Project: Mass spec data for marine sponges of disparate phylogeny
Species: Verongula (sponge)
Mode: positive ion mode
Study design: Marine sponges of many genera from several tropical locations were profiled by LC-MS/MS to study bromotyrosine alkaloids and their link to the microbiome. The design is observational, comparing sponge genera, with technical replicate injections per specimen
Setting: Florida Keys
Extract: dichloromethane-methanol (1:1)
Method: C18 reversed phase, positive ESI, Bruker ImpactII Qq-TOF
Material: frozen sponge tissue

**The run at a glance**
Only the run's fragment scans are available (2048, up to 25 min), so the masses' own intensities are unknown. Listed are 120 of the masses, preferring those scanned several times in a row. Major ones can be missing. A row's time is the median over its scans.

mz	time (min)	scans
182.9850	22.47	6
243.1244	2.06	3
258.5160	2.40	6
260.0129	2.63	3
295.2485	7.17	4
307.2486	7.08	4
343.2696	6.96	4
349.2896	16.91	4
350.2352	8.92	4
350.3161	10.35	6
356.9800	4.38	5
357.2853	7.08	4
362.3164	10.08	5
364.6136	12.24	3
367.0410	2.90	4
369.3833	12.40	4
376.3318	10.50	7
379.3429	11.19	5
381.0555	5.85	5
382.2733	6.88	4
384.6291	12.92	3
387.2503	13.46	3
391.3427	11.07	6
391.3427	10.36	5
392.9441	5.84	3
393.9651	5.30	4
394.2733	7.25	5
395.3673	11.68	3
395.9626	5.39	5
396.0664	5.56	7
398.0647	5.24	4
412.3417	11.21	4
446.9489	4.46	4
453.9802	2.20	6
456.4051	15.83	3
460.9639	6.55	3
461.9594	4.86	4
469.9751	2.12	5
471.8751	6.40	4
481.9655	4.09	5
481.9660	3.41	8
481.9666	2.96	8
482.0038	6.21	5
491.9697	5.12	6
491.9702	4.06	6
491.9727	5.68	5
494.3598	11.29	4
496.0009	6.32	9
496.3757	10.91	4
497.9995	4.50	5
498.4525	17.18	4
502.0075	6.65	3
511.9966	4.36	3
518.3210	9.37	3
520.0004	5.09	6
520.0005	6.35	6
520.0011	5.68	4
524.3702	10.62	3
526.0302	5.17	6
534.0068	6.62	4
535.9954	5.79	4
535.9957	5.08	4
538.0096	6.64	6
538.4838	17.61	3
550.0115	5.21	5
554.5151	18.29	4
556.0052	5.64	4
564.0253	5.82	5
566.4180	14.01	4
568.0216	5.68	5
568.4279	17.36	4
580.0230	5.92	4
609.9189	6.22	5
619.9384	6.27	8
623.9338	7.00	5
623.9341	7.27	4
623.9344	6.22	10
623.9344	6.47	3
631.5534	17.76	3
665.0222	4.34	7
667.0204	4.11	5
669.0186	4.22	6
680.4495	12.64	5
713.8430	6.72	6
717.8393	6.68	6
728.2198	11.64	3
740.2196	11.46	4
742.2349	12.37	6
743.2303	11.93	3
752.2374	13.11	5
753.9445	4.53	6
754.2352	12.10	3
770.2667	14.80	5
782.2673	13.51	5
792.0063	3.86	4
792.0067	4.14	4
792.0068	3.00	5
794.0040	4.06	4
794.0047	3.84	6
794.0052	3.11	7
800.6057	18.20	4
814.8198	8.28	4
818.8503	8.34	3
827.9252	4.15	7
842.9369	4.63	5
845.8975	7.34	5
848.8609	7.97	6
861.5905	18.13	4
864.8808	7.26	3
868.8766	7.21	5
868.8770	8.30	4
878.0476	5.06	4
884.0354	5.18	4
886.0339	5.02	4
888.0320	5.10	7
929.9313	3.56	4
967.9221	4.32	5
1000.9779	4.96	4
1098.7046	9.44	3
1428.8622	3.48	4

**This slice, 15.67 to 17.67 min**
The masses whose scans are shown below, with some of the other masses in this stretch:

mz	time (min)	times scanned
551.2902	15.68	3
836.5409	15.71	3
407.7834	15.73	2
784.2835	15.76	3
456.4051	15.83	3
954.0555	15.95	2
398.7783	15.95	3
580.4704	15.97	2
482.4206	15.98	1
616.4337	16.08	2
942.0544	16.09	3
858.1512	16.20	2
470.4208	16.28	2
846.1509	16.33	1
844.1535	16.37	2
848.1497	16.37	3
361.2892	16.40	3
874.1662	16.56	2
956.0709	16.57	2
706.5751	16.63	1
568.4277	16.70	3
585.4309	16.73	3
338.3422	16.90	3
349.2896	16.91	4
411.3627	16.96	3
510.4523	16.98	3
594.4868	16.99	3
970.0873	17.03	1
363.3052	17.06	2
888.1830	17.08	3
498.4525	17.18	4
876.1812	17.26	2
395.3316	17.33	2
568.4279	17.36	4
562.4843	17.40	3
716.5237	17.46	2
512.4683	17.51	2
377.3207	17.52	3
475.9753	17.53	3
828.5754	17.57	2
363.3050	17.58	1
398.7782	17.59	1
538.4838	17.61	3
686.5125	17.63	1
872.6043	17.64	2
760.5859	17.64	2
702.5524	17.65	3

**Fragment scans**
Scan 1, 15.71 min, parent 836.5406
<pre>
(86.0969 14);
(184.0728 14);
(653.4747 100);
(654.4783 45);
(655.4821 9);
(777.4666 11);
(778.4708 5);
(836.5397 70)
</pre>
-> Likely formula C44H80NO10P ([M+Na]+, ion C44H80NNaO10P+). (p = 0.91). Likely class: Glycerophospholipids.
Assigned peaks: 86.0969 = C5H12N+; 777.4666 = C41H71NaO10P+; 836.5397 = C44H80NNaO10P+ precursor

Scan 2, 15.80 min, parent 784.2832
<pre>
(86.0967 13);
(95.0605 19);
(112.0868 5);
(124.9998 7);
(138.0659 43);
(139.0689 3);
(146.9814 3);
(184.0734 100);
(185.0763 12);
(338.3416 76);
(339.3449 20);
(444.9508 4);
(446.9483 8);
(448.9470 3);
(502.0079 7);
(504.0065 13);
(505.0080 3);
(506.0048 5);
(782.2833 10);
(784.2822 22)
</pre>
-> By mass alone: 138.0659 C6H8N3O+, 95.0605 C5H7N2+, 86.0967 C5H12N+. Formula: undetermined. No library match.

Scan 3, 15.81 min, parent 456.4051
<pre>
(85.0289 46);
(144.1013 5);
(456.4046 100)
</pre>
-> Best ion formula, uncertain: C27H54NO4+. This scan alone may not settle the call. (p = 0.78).
Assigned peaks: 85.0289 = C4H5O2+; 144.1013 = C7H14NO2+; 456.4046 = C27H54NO4+ precursor

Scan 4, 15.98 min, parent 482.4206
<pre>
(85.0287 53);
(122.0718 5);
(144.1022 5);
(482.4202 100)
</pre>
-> Best ion formula, uncertain: C29H56NO4+. (p = 0.73). Likely class: Fatty Acyls.
Assigned peaks: 85.0287 = C4H5O2+; 144.1022 = C7H14NO2+; 482.4202 = C29H56NO4+ precursor

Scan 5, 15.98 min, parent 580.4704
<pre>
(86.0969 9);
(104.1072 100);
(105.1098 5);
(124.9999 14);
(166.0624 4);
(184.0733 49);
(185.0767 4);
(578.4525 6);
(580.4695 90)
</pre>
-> Likely formula C31H66NO6P ([M+H]+, ion C31H67NO6P+). (p = 0.97).
Assigned peaks: 86.0969 = C5H12N+; 104.1072 = C5H14NO+; 124.9999 = C2H6O4P+; 184.0733 = C5H15NO4P+; 580.4695 = C31H67NO6P+ precursor

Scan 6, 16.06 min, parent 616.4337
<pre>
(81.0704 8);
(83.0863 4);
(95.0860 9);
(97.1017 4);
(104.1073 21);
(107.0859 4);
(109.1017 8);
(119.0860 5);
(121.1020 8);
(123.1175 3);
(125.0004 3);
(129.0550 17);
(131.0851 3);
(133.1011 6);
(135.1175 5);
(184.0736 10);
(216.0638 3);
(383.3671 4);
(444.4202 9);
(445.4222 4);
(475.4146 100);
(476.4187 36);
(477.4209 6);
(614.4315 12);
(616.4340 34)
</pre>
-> The ion is C33H63NO7P+. (p = 0.97). Likely class: Glycerophospholipids.
Assigned peaks: 81.0704 = C6H9+; 95.0860 = C7H11+; 104.1073 = C5H14NO+; 107.0859 = C8H11+; 109.1017 = C8H13+; 119.0860 = C9H11+; 121.1020 = C9H13+; 129.0550 = C6H9O3+; 133.1011 = C10H13+; 135.1175 = C10H15+; 184.0736 = C5H15NO4P+; 444.4202 = C30H54NO+; 475.4146 = C31H55O3+

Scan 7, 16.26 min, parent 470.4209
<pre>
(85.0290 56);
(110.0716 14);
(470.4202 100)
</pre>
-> Best ion formula, uncertain: C28H56NO4+. (p = 0.68).
Assigned peaks: 85.0290 = C4H5O2+; 470.4202 = C28H56NO4+ precursor

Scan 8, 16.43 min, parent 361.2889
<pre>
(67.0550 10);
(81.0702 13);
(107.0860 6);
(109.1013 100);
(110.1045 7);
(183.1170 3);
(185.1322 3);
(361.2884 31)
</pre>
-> Formula only (level 4): ion C27H37+; adduct uncertain.
Assigned peaks: 67.0550 = C5H7+; 81.0702 = C6H9+; 107.0860 = C8H11+; 109.1013 = C8H13+; 361.2884 = C27H37+ precursor

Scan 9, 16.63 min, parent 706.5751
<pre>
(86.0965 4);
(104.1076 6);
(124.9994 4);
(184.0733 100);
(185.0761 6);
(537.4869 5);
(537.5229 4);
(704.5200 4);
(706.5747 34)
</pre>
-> Lipid: PC O-31:0 (C39H80NO7P, [M+H]+).
Assigned peaks: 104.1076 = C5H14NO+; 184.0733 = C5H15NO4P+; 537.4869 = C34H65O4+; 537.5229 = C35H69O3+; 706.5747 = C39H81NO7P+ precursor

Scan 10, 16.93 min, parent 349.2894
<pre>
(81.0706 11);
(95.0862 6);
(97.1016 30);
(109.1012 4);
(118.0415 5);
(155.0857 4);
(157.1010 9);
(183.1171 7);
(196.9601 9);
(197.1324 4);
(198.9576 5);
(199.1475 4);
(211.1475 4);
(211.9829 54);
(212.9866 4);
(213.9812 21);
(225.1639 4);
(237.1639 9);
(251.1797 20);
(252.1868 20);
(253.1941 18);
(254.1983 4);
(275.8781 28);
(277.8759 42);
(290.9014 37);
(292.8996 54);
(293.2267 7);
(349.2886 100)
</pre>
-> Losses from the precursor: C4H8 to 293.2267. By mass alone: 157.1010 C12H13+, 155.0857 C12H11+, 109.1012 C8H13+, 97.1016 C7H13+, 95.0862 C7H11+, 81.0706 C6H9+. Formula: undetermined. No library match.

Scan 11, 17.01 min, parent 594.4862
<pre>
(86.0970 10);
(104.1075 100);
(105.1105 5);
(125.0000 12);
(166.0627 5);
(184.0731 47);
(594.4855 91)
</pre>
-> The ion is C32H69NO6P+. (p = 1.00).
Assigned peaks: 86.0970 = C5H12N+; 104.1075 = C5H14NO+; 125.0000 = C2H6O4P+; 166.0627 = C5H13NO3P+; 184.0731 = C5H15NO4P+; 594.4855 = C32H69NO6P+ precursor

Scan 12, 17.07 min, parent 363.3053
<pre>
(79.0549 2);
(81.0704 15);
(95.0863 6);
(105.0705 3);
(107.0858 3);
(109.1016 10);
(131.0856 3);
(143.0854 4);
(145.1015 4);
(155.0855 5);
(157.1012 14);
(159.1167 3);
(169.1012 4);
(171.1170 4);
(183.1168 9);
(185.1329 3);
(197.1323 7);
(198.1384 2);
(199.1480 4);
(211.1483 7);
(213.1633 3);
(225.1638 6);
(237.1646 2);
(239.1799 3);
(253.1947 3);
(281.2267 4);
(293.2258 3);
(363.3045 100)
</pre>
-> Best ion formula, uncertain: C27H39+. (p = 0.78).
Assigned peaks: 79.0549 = C6H7+; 81.0704 = C6H9+; 95.0863 = C7H11+; 105.0705 = C8H9+; 107.0858 = C8H11+; 109.1016 = C8H13+; 131.0856 = C10H11+; 143.0854 = C11H11+; 145.1015 = C11H13+; 155.0855 = C12H11+; 157.1012 = C12H13+; 159.1167 = C12H15+; 169.1012 = C13H13+; 171.1170 = C13H15+; 183.1168 = C14H15+; 185.1329 = C14H17+; 197.1323 = C15H17+; 199.1480 = C15H19+; 211.1483 = C16H19+; 213.1633 = C16H21+; 225.1638 = C17H21+; 237.1646 = C18H21+; 239.1799 = C18H23+; 253.1947 = C19H25+; 281.2267 = C21H29+; 293.2258 = C22H29+; 363.3045 = C27H39+ precursor

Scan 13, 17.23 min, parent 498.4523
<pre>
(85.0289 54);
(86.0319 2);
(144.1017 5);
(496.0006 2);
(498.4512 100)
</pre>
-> Fragments are those of a acylcarnitine. Mass fits CAR 23:0, C30H59NO4, as [M+H]+.
Assigned peaks: 85.0289 = C4H5O2+; 144.1017 = C7H14NO2+; 498.4512 = C30H60NO4+ precursor

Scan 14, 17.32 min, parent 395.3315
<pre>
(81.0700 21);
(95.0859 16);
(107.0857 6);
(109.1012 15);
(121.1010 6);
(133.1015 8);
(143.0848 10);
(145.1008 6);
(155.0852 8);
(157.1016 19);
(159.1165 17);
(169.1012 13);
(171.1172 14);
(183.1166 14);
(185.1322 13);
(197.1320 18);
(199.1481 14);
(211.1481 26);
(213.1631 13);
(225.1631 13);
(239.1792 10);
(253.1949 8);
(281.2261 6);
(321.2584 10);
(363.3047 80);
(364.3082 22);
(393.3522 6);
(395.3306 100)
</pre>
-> Losses from the precursor: CH4O to 363.3047. Formula candidates: C28H43O+, score 0.76. If C28H43O+: fragments: 363.3047 C27H39+, 321.2584 C24H33+, 281.2261 C21H29+, 253.1949 C19H25+, 239.1792 C18H23+, 225.1631 C17H21+, 213.1631 C16H21+, 211.1481 C16H19+, 199.1481 C15H19+, 197.1320 C15H17+, 185.1322 C14H17+, 183.1166 C14H15+, 171.1172 C13H15+, 169.1012 C13H13+, 159.1165 C12H15+, 157.1016 C12H13+, 155.0852 C12H11+, 145.1008 C11H13+, 143.0848 C11H11+, 133.1015 C10H13+, 121.1010 C9H13+, 109.1012 C8H13+, 107.0857 C8H11+, 95.0859 C7H11+, 81.0700 C6H9+. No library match.

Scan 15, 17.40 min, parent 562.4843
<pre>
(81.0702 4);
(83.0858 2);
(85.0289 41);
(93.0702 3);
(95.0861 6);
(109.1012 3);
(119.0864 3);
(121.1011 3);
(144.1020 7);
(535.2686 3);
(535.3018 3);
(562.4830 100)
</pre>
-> Formula candidates: C35H64NO4+, score 0.66. If C35H64NO4+: assigned product ions: 121.1011 C9H13+, 119.0864 C9H11+, 109.1012 C8H13+, 95.0861 C7H11+, 93.0702 C7H9+, 85.0289 C4H5O2+, 83.0858 C6H11+, 81.0702 C6H9+. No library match.

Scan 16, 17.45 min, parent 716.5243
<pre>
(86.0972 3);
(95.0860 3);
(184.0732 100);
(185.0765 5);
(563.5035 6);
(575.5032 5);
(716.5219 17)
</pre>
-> The ion is C39H75NO8P+. (p = 0.98). Likely class: Glycerophospholipids.
Assigned peaks: 184.0732 = C5H15NO4P+; 563.5035 = C36H67O4+; 575.5032 = C37H67O4+; 716.5219 = C39H75NO8P+ precursor

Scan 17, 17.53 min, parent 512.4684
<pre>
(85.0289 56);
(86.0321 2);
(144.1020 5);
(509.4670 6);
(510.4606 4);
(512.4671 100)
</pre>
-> The ion is C31H62NO4+. (p = 0.96).
Assigned peaks: 85.0289 = C4H5O2+; 144.1020 = C7H14NO2+

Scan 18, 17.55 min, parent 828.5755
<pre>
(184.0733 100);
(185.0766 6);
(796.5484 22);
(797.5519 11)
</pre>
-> Best ion formula, uncertain: C43H84NNaO10P+. Another ion of the same compound would help confirm this. (p = 0.79).
Assigned peaks: 796.5484 = C42H80NNaO9P+

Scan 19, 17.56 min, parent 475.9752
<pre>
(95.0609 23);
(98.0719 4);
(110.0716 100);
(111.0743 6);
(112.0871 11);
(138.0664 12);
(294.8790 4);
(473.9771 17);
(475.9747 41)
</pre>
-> By mass alone: 112.0871 C5H10N3+, 95.0609 C5H7N2+. Formula: undetermined. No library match.

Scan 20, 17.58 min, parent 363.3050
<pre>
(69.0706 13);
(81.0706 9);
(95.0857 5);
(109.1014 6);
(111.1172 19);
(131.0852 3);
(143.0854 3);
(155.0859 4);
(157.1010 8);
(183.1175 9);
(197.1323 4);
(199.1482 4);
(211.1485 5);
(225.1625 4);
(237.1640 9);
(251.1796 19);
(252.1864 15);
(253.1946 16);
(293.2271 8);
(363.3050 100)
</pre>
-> The ion is C27H39+. (p = 0.95). Likely class: Steroids and steroid derivatives.
Assigned peaks: 69.0706 = C5H9+; 81.0706 = C6H9+; 95.0857 = C7H11+; 109.1014 = C8H13+; 111.1172 = C8H15+; 131.0852 = C10H11+; 143.0854 = C11H11+; 155.0859 = C12H11+; 157.1010 = C12H13+; 183.1175 = C14H15+; 197.1323 = C15H17+; 199.1482 = C15H19+; 211.1485 = C16H19+; 237.1640 = C18H21+; 251.1796 = C19H23+; 252.1864 = C19H24+•; 253.1946 = C19H25+; 293.2271 = C22H29+; 363.3050 = C27H39+ precursor

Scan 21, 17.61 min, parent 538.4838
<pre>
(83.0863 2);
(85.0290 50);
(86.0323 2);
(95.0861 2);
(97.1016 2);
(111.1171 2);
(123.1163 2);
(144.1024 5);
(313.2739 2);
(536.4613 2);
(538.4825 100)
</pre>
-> The ion is C33H64NO4+. (p = 0.98).
Assigned peaks: 85.0290 = C4H5O2+; 95.0861 = C7H11+; 144.1024 = C7H14NO2+; 538.4825 = C33H64NO4+ precursor

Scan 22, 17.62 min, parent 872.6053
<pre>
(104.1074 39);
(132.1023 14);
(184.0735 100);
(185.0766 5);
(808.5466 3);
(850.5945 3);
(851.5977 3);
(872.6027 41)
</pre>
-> By mass alone: 132.1023 C6H14NO2+, 104.1074 C5H14NO+. Formula: undetermined. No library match.

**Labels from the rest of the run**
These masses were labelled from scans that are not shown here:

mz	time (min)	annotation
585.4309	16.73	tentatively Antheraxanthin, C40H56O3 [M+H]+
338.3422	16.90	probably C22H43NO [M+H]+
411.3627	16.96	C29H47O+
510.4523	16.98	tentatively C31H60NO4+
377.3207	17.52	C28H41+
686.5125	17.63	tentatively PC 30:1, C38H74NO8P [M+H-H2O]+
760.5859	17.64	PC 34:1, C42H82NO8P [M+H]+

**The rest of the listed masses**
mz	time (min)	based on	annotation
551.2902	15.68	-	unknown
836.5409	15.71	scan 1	probably C44H80NO10P [M+Na]+
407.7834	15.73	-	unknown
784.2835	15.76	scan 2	unknown
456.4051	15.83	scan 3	tentatively C27H54NO4+
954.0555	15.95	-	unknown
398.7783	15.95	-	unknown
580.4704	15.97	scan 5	probably C31H66NO6P [M+H]+
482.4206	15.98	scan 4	tentatively C29H56NO4+
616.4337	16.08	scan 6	C33H63NO7P+
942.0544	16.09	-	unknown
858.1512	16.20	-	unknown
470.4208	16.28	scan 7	tentatively C28H56NO4+
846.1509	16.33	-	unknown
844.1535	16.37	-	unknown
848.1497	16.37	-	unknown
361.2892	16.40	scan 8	C27H37+
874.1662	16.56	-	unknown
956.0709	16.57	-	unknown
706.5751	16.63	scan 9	PC O-31:0, C39H80NO7P [M+H]+
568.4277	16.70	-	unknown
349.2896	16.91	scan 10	unknown
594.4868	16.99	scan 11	C32H69NO6P+
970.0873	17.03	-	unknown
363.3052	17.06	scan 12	tentatively C27H39+
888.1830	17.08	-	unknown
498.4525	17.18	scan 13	CAR 23:0, C30H59NO4 [M+H]+
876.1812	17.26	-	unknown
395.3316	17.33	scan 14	unknown
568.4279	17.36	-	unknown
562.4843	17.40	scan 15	unknown
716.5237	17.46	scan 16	C39H75NO8P+
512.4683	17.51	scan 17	C31H62NO4+
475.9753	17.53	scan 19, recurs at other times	unknown (perhaps background, or a peak's tail)
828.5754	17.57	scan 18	tentatively C43H84NNaO10P+
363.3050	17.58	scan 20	C27H39+
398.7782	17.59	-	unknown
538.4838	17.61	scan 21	C33H64NO4+
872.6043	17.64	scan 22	unknown
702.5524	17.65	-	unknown